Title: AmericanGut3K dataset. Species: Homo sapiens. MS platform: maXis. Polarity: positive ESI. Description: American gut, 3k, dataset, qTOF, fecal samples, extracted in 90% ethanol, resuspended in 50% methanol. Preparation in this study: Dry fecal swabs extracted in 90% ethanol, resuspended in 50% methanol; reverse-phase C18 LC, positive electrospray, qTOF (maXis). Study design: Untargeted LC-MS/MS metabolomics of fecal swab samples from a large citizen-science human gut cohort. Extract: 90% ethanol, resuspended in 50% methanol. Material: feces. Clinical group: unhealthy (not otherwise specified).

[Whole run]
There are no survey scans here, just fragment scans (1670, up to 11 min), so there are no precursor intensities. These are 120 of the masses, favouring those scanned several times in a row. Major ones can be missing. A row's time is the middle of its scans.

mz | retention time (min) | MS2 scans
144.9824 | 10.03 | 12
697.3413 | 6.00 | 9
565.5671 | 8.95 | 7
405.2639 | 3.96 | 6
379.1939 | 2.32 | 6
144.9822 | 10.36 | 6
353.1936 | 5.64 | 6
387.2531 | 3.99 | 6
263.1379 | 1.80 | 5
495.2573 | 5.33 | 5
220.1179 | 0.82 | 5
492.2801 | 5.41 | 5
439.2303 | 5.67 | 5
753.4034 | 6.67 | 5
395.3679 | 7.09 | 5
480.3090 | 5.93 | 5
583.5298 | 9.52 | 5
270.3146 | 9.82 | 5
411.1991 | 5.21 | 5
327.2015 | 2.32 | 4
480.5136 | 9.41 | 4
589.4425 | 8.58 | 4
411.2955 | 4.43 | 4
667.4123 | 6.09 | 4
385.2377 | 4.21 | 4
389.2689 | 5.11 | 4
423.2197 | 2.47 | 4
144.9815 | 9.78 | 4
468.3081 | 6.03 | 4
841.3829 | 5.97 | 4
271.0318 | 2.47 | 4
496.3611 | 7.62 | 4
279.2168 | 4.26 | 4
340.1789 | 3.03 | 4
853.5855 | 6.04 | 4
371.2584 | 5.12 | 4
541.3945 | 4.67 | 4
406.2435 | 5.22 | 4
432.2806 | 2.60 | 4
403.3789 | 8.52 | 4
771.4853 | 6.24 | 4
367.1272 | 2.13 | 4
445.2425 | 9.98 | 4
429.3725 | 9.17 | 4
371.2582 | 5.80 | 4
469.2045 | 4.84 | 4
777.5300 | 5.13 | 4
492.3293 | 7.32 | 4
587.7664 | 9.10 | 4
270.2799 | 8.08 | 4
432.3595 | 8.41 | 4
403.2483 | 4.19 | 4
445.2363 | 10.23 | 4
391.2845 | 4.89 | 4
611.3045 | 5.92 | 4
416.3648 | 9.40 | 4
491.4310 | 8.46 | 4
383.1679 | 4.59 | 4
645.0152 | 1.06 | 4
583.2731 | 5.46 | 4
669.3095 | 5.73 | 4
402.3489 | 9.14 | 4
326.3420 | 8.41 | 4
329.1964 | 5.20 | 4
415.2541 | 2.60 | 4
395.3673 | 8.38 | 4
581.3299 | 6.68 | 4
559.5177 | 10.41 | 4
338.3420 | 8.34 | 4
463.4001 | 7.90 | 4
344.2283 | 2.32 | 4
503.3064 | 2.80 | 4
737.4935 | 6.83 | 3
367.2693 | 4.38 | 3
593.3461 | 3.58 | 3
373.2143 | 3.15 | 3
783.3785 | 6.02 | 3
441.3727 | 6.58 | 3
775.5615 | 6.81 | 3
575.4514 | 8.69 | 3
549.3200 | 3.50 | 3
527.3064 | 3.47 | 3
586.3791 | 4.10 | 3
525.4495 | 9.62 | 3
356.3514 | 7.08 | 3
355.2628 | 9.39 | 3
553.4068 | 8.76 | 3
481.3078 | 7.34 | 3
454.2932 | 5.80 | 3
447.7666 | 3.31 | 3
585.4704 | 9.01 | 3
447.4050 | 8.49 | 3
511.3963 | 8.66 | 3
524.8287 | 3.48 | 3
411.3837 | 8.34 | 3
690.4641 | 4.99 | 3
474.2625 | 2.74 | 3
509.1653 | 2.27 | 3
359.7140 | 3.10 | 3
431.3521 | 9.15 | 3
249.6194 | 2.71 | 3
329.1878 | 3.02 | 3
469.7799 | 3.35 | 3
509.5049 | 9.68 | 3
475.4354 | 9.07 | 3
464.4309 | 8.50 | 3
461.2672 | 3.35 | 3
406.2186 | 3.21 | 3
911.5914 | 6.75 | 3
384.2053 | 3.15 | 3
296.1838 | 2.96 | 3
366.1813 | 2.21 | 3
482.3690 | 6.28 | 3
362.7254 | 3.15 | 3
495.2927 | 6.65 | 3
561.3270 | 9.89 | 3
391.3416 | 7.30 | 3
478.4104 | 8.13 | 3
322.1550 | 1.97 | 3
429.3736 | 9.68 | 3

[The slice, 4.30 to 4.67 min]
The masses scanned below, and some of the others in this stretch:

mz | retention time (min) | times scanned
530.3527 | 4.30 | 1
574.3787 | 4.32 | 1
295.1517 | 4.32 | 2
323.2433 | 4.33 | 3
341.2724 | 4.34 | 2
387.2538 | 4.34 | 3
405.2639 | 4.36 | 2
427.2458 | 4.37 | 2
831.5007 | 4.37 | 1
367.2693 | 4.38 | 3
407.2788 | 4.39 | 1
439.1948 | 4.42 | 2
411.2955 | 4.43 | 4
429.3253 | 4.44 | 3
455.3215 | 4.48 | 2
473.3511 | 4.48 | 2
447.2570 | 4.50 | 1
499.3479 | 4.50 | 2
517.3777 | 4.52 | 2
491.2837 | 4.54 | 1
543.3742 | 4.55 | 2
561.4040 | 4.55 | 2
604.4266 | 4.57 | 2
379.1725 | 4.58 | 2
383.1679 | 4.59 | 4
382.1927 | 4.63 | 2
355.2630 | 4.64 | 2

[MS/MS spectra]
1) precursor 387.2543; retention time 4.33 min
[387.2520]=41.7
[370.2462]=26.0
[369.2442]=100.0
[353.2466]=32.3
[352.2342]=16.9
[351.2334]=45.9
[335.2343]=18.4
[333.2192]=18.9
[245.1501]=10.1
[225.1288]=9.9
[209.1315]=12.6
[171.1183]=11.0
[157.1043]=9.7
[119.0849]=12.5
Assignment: Ion formula C24H35O4+; adduct and structure open. This scan alone may not settle the call.

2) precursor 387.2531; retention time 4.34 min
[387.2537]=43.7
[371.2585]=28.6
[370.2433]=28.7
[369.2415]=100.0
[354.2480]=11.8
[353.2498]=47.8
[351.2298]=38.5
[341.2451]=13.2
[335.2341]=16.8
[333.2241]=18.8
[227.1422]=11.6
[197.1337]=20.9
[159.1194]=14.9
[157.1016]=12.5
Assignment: Ion formula C24H35O4+; adduct and structure open. This scan alone may not settle the call.

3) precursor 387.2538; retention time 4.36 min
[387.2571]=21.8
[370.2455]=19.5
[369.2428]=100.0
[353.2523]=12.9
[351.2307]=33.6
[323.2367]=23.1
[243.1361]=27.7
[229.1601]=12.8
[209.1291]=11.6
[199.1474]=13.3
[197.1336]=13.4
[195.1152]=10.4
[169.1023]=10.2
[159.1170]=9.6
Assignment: Peaks explained: 351.2307 C24H31O2+, 323.2367 C23H31O+, 199.1474 C15H19+, 159.1170 C12H15+. C24H35O4+; most likely C24H34O4 as [M+H]+. No structure assigned.

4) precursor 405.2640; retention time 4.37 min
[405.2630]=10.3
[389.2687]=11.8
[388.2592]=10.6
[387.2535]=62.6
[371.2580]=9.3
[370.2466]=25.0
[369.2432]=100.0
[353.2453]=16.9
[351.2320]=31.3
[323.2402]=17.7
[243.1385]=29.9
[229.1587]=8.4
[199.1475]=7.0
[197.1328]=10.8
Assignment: Ion formula C24H37O5+; adduct and structure open.

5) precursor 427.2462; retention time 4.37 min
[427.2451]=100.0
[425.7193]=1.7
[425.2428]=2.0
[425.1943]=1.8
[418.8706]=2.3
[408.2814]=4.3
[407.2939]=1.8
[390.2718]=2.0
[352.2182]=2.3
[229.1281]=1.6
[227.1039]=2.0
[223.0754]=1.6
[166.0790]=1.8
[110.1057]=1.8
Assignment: Tentative composition C24H36NaO5+. This scan alone may not settle the call.

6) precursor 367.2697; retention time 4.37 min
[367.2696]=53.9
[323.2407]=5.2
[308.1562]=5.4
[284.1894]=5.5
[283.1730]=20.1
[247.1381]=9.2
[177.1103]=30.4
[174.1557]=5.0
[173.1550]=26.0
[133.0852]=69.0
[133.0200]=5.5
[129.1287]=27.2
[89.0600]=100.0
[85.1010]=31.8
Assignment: C18H39O7+; most likely C18H38O7 as [M+H]+. No structure assigned. This scan alone may not settle the call. (p = 0.77).
Candidates for C18H38O7 [M+H]+, with the chance of each: CCCCCCOCCOCCOCCOCCOCCOCCO: 15%; CCC(CC)COCCOCCOCCOCCOCCOCCO: 7%; CCC(C)CCOCCOCCOCCOCCOCCOCCO: 5%; OCCCCCCCCOCCOCCOCCOCCOCCO: 3%; CC(C)(C)CCOCCOCCOCCOCCOCCOCCO: 3%; none of these: 67%

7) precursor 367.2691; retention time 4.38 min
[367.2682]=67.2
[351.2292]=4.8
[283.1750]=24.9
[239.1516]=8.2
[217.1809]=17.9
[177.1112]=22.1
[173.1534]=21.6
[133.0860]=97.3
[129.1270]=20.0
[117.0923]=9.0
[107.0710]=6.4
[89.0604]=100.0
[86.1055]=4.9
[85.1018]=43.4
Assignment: C18H39O7+; most likely C18H38O7 as [M+H]+. No structure assigned. This scan alone may not settle the call. (p = 0.77).
Candidates for C18H38O7 [M+H]+, with the chance of each: CCCCCCOCCOCCOCCOCCOCCOCCO: 15%; CCC(CC)COCCOCCOCCOCCOCCOCCO: 7%; CCC(C)CCOCCOCCOCCOCCOCCOCCO: 5%; OCCCCCCCCOCCOCCOCCOCCOCCO: 3%; CC(C)(C)CCOCCOCCOCCOCCOCCOCCO: 3%; none of these: 67%

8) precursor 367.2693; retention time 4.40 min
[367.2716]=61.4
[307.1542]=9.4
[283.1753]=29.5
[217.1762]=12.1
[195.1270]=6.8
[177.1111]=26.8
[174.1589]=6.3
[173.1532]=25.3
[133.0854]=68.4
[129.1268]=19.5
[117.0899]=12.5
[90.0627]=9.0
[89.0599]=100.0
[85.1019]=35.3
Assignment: Small ions: 173.1532 C10H21O2+, 129.1268 C8H17O+, 89.0599 C4H9O2+. Possible markers: 89.0599 (polyethylene glycol unit).

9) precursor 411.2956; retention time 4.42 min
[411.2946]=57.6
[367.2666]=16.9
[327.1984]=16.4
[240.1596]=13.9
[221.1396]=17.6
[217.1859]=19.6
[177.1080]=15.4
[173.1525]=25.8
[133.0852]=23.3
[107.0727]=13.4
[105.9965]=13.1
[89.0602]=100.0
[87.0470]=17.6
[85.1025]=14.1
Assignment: Assigned ions: 173.1525 C10H21O2+, 89.0602 C4H9O2+. Tentative composition C20H43O8+.

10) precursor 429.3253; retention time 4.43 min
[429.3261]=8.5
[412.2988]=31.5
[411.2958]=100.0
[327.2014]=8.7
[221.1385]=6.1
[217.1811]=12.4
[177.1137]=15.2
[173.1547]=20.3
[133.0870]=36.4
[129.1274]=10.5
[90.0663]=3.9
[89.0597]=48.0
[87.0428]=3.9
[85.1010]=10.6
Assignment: Small ions: 129.1274 C8H17O+, 89.0597 C4H9O2+, 85.1010 C6H13+. Possible markers: 89.0597 (polyethylene glycol unit).

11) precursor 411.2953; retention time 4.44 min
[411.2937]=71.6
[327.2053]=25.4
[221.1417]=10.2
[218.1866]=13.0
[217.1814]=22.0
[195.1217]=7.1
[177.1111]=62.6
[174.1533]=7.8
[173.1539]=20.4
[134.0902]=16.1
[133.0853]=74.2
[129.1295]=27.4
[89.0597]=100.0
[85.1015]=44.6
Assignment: Assigned ions: 195.1217 C8H19O5+, 173.1539 C10H21O2+, 89.0597 C4H9O2+, 85.1015 C6H13+. C20H43O8+; most likely C20H42O8 as [M+H]+. No structure assigned. (p = 0.78).
Candidates for C20H42O8 [M+H]+, with the chance of each: CC(C)(C)CCOCCOCCOCCOCCOCCOCCOCCO: 4%; CCC(C)CCOCCOCCOCCOCCOCCOCCOCCO: 3%; OCCCCCCCCOCCOCCOCCOCCOCCOCCO: 3%; none of these: 90%

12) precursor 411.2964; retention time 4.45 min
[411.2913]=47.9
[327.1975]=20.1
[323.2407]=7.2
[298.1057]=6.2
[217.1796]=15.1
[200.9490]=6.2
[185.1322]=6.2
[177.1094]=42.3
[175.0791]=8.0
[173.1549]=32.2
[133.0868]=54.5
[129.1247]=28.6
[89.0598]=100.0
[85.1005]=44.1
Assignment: Tentative composition C20H43O8+. This scan alone may not settle the call.

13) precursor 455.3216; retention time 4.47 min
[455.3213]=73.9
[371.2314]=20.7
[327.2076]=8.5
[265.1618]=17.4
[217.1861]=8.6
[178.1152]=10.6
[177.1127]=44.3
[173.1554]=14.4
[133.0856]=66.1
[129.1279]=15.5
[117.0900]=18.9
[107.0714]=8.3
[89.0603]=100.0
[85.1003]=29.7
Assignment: Tentative composition C22H47O9+. (p = 0.74)

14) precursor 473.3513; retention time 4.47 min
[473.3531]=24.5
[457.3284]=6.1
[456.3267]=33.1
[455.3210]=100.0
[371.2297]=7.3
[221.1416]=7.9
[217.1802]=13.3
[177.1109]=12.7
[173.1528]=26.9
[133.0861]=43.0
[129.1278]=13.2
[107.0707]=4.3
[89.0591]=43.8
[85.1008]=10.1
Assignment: Small ions: 173.1528 C10H21O2+, 89.0591 C4H9O2+, 85.1008 C6H13+. Possible markers: 89.0591 (polyethylene glycol unit).

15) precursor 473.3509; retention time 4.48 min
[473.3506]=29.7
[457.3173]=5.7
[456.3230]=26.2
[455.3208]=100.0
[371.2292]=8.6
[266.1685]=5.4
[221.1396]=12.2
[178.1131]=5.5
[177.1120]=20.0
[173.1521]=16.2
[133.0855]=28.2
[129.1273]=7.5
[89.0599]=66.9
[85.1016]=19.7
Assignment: Small ions: 129.1273 C8H17O+, 89.0599 C4H9O2+. Possible markers: 89.0599 (polyethylene glycol unit).

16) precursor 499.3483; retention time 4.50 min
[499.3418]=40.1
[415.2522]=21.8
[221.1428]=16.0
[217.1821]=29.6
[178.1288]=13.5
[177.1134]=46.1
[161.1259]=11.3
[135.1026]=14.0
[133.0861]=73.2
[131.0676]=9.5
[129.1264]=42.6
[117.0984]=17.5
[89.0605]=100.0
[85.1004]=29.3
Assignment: Peaks explained: 415.2522 C18H39O10+, 129.1264 C8H17O+, 89.0605 C4H9O2+, 85.1004 C6H13+. Tentative composition C24H51O10+. (p = 0.53)

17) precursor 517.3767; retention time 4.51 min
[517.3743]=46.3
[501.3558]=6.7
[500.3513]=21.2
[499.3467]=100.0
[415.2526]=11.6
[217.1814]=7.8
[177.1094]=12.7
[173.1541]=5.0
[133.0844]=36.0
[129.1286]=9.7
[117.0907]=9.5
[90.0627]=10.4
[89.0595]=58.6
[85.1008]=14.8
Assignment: Small ions: 117.0907 C6H13O2+, 89.0595 C4H9O2+, 85.1008 C6H13+. Possible markers: 89.0595 (polyethylene glycol unit).

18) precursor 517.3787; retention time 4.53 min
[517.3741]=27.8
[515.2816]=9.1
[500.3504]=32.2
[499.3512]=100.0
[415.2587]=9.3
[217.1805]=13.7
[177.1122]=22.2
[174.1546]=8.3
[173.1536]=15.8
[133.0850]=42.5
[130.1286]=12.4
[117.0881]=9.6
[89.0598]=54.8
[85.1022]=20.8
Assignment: Mass differences fit NH3 to 500.3504. Small ions: 173.1536 C10H21O2+, 89.0598 C4H9O2+. Possible markers: 89.0598 (polyethylene glycol unit).

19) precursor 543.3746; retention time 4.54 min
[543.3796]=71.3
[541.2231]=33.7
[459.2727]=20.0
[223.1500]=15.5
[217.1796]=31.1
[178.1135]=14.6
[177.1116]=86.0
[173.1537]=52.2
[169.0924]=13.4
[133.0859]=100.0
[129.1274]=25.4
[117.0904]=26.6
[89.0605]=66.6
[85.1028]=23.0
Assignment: Small ions: 173.1537 C10H21O2+, 129.1274 C8H17O+, 117.0904 C6H13O2+.

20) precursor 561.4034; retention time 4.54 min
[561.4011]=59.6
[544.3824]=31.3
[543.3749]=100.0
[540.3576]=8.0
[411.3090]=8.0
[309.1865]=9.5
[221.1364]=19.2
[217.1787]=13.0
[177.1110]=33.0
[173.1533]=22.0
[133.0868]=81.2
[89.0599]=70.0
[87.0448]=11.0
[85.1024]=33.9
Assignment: Small ions: 173.1533 C10H21O2+, 89.0599 C4H9O2+. Possible markers: 89.0599 (polyethylene glycol unit).

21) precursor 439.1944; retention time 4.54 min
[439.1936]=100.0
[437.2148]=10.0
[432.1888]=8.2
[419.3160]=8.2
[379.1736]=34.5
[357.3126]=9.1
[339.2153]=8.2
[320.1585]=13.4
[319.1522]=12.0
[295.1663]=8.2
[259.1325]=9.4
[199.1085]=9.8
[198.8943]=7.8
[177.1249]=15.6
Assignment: Ion formula C20H32NaO9+; adduct and structure open. This scan alone may not settle the call.

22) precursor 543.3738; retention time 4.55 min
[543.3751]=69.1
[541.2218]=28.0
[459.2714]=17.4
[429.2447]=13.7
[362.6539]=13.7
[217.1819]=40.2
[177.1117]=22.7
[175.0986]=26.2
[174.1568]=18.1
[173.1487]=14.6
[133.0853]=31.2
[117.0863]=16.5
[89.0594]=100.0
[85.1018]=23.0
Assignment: Fragment formulas: 89.0594 C4H9O2+, 85.1018 C6H13+. Tentative composition C26H55O11+.

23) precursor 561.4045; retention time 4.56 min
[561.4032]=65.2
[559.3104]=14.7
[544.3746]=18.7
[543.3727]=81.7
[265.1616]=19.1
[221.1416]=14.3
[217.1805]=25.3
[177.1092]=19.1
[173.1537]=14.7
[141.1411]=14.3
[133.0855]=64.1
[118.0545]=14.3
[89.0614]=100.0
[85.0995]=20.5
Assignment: Small ions: 173.1537 C10H21O2+.

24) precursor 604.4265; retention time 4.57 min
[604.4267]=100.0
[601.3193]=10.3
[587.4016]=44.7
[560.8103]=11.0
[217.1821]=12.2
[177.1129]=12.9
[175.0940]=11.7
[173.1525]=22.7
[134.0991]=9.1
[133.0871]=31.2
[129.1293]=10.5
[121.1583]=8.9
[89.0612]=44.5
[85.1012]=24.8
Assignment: Fragments: 173.1525 C10H21O2+, 85.1012 C6H13+. Tentative composition C28H62NO12+.

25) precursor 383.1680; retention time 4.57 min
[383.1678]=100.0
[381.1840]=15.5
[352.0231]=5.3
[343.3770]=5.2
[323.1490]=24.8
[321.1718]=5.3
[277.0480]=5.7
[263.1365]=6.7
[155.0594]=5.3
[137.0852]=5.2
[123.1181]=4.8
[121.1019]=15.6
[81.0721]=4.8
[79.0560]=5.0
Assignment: Tentative composition C17H28NaO8+.

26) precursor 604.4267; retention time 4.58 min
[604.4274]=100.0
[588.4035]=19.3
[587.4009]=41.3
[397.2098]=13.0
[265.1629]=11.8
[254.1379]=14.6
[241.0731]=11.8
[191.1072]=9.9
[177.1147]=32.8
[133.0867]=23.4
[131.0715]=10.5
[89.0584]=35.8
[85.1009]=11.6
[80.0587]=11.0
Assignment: Tentative composition C28H62NO12+.

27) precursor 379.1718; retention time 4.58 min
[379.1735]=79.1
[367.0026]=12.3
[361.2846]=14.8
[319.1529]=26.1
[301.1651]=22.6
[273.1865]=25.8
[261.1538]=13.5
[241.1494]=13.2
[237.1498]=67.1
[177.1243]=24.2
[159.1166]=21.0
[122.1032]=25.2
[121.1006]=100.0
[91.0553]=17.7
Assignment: Ion formula C18H28NaO7+; adduct and structure open. This scan alone may not settle the call.

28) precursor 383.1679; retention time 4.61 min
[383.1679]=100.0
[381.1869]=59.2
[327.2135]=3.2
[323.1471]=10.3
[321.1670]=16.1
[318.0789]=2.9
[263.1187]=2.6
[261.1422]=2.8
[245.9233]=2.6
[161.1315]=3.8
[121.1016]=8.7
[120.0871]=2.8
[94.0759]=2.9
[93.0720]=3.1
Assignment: Peaks explained: 321.1670 C16H26NaO5+, 161.1315 C12H17+, 121.1016 C9H13+. C17H28NaO8+; most likely C17H28O8 as [M+Na]+. No structure assigned.

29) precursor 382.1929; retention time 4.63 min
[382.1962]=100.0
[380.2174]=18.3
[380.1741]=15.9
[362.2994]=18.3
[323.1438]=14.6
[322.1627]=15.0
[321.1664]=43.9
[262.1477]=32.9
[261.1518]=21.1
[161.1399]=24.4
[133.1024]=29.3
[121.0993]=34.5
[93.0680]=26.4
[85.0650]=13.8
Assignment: Small ions: 85.0650 C5H9O+.

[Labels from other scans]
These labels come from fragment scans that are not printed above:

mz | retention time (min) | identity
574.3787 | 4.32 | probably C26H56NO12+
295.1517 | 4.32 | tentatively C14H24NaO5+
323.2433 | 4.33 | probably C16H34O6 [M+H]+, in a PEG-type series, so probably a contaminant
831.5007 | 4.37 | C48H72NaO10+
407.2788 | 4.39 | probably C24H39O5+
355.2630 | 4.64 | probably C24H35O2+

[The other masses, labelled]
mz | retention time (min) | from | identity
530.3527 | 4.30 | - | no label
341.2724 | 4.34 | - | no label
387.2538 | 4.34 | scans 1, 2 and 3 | probably C24H34O4 [M+H]+
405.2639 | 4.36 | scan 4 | probably C24H37O5+
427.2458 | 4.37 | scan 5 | tentatively C24H36NaO5+
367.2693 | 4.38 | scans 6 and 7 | probably C18H38O7 [M+H]+, in a PEG-type series, so probably a contaminant
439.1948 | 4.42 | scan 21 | probably C20H32NaO9+
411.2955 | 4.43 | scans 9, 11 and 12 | probably C20H42O8 [M+H]+, in a PEG-type series, so probably a contaminant
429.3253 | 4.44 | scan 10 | no label
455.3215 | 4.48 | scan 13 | tentatively C22H47O9+, in a PEG-type series, so probably a contaminant
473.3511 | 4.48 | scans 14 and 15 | no label
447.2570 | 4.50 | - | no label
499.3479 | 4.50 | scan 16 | tentatively C24H51O10+, in a PEG-type series, so probably a contaminant
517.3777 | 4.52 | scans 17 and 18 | no label
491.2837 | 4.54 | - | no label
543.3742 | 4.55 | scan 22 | tentatively C26H55O11+, in a PEG-type series, so probably a contaminant
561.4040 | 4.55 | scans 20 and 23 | no label
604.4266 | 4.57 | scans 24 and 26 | tentatively C28H62NO12+
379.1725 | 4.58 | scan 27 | probably C18H28NaO7+
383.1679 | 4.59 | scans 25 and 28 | probably C17H28O8 [M+Na]+
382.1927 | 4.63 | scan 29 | no label